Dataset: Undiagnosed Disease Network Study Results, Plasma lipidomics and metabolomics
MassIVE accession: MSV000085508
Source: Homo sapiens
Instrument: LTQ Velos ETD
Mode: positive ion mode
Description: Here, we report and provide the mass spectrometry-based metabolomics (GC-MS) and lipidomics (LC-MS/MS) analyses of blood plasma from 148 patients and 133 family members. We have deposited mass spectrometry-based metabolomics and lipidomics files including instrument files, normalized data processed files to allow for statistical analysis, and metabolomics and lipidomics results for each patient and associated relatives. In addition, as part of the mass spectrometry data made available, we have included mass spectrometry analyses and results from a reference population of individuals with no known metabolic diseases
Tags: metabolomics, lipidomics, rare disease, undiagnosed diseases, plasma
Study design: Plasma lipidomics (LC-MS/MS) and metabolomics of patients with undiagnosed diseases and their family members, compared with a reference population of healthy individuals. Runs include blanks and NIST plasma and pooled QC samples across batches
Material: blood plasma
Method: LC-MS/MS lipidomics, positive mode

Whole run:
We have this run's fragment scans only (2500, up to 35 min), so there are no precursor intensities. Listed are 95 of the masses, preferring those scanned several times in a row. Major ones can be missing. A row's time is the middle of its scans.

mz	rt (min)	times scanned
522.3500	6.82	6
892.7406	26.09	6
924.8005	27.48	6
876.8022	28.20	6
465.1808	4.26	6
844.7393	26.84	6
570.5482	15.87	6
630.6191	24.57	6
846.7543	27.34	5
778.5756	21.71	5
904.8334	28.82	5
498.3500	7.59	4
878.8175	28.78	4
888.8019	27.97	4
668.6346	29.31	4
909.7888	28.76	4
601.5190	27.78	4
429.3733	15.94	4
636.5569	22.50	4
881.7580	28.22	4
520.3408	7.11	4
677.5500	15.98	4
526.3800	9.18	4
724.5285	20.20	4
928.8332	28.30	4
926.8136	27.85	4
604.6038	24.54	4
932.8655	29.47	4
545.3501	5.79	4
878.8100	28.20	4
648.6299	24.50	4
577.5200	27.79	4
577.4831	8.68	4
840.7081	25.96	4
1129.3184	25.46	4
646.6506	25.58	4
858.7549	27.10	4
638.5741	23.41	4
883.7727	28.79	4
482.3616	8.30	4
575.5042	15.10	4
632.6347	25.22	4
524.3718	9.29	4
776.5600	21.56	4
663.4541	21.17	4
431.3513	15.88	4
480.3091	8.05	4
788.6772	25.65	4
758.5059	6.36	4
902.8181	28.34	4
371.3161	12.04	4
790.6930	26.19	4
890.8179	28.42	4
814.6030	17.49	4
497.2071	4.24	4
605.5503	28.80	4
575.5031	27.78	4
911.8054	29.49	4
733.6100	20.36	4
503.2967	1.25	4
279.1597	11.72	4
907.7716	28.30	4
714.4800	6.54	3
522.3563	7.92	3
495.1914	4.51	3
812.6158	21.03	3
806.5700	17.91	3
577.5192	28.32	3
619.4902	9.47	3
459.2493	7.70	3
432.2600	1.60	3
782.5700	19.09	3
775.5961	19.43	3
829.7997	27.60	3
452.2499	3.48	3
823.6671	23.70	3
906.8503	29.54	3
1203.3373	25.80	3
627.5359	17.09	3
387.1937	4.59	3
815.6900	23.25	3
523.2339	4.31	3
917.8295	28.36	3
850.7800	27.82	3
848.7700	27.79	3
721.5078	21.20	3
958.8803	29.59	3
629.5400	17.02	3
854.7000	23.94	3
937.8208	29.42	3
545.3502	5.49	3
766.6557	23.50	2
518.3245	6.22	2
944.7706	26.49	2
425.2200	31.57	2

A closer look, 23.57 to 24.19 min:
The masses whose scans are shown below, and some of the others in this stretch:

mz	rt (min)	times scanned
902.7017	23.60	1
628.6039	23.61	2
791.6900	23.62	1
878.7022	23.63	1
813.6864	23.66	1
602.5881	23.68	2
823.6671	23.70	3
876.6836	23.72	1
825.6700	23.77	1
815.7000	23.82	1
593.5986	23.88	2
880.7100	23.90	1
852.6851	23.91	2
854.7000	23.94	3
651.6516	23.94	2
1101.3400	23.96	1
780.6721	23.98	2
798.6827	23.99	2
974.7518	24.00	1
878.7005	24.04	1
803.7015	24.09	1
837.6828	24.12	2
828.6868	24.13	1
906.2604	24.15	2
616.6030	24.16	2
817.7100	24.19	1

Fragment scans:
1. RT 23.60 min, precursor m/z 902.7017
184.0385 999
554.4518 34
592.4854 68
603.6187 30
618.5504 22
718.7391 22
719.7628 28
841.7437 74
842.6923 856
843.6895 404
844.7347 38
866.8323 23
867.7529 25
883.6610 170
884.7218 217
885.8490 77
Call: Ion formula probably C54H97NO7P+. This scan alone may not settle the call.

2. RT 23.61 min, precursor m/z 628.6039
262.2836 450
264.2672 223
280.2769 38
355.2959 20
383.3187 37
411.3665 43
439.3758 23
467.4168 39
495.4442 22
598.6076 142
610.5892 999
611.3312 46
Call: Ion formula C42H78NO2+; adduct and structure open. This scan alone may not settle the call.

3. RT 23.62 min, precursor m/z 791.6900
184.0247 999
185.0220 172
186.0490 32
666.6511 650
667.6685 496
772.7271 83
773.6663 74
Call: Ion formula probably C45H94N2O6P+. What was isolated is the M+2 isotope of that ion.

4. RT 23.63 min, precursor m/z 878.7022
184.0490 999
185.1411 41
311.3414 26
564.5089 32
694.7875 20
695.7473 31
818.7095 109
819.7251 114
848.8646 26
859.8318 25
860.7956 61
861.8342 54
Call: Ion formula probably C52H97NO7P+. This scan alone may not settle the call. Estimated probability 0.69.

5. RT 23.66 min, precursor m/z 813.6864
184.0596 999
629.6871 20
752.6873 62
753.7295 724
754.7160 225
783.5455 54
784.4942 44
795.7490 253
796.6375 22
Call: Ion formula probably C47H94N2O6P+. This scan alone may not settle the call.

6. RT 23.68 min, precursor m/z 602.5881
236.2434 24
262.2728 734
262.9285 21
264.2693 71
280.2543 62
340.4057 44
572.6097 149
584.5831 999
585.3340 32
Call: Ion formula C40H76NO2+; adduct and structure open. This scan alone may not settle the call.

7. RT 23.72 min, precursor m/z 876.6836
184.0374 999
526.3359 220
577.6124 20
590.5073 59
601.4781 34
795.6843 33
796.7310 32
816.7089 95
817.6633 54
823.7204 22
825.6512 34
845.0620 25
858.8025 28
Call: Likely the lipid PC O-44:6 (C52H94NO7P, [M+H]+). This scan alone may not settle the call. Estimated probability 0.74.
Peak assignments:
  184.0374: C4H11NO5P+

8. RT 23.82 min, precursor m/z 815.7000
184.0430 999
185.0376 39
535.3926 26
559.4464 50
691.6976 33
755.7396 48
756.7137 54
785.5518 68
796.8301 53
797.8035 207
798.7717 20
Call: Ion formula C47H96N2O6P+; adduct and structure open. This scan alone may not settle the call.

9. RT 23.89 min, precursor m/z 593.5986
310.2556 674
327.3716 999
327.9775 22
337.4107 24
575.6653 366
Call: Ion formula probably C38H77N2O2+. This scan alone may not settle the call.

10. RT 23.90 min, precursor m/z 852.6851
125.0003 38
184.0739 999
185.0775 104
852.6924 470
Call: Likely formula C50H94NO7P ([M+H]+, ion C50H95NO7P+). Estimated probability 1.00. Class: Glycerophospholipids.
Peak assignments:
  184.0739: C5H15NO4P+
  852.6924: C50H95NO7P+ precursor

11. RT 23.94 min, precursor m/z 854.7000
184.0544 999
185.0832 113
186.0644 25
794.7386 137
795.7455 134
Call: Ion formula probably C50H97NO7P+. This scan alone may not settle the call.

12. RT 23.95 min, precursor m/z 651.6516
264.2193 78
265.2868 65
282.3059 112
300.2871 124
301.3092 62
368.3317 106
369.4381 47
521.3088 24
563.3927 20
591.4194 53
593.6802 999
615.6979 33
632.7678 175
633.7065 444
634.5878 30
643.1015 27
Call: Likely inorganic or metal-containing ion. This scan alone may not settle the call. Estimated probability 0.78.

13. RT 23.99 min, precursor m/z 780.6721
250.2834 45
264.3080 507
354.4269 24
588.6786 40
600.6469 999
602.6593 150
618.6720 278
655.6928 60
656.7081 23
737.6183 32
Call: Likely formula C47H91NO8 ([M+H-H2O]+, ion C47H90NO7+). Estimated probability 0.92. Class: Sphingolipids. This scan alone may not settle the call.
Peak assignments:
  600.6469: C42H82N+
  602.6593: C42H84N+

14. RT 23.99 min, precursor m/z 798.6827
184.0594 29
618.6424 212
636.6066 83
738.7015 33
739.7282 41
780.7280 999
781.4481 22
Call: Ion formula C47H92NO8+; adduct and structure open. This scan alone may not settle the call. Much of the strong signal is not assigned to this ion.

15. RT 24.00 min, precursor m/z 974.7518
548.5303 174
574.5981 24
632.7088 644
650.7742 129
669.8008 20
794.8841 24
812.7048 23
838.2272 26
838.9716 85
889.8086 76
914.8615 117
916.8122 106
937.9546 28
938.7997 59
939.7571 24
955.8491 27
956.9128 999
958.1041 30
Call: Ion formula probably C54H104NO13+. This scan alone may not settle the call.

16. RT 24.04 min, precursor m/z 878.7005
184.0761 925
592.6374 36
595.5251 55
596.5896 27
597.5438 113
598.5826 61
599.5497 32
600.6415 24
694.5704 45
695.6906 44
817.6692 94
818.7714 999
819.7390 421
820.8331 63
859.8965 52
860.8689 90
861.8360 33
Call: Ion formula probably C52H97NO7P+.

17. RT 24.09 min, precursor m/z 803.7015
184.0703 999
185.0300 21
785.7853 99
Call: Ion formula probably C46H96N2O6P+. This scan alone may not settle the call.

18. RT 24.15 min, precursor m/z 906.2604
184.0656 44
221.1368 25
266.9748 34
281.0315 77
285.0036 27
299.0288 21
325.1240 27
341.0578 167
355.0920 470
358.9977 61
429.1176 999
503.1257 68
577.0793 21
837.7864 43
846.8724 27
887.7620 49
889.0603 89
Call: Likely siloxane background ion. This scan alone may not settle the call. Estimated probability 0.93.

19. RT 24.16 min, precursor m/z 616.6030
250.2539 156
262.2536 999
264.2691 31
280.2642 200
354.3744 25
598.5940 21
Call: Ion formula C41H78NO2+; adduct and structure open. Estimated probability 0.99. Class: Fatty Acyls.
Peak assignments:
  250.2539: C17H32N+
  262.2536: C18H32N+
  280.2642: C18H34NO+

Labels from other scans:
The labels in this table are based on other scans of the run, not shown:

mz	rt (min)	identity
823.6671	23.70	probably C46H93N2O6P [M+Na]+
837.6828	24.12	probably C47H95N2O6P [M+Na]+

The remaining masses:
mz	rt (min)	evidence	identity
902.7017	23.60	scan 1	tentatively C54H97NO7P+
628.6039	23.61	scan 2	probably C42H78NO2+
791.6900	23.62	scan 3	perhaps an isotope peak of C45H94N2O6P+
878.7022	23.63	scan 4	tentatively C52H97NO7P+
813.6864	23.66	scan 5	tentatively C47H94N2O6P+
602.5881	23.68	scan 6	probably C40H76NO2+
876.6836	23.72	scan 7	likely PC O-44:6, C52H94NO7P [M+H]+
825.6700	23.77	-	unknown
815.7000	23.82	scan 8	probably C47H96N2O6P+
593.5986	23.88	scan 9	tentatively C38H77N2O2+
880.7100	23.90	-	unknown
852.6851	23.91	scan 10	probably C50H94NO7P [M+H]+
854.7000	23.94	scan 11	tentatively C50H97NO7P+
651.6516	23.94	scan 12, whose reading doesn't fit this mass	unknown
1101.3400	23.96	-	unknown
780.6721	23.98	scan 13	probably C47H91NO8 [M+H-H2O]+
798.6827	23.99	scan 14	probably C47H92NO8+ (the spectrum may be mixed)
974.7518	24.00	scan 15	tentatively C54H104NO13+
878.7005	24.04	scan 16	tentatively C52H97NO7P+
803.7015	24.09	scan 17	tentatively C46H96N2O6P+
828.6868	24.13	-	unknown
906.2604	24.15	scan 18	probably a siloxane background ion
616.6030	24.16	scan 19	C41H78NO2+
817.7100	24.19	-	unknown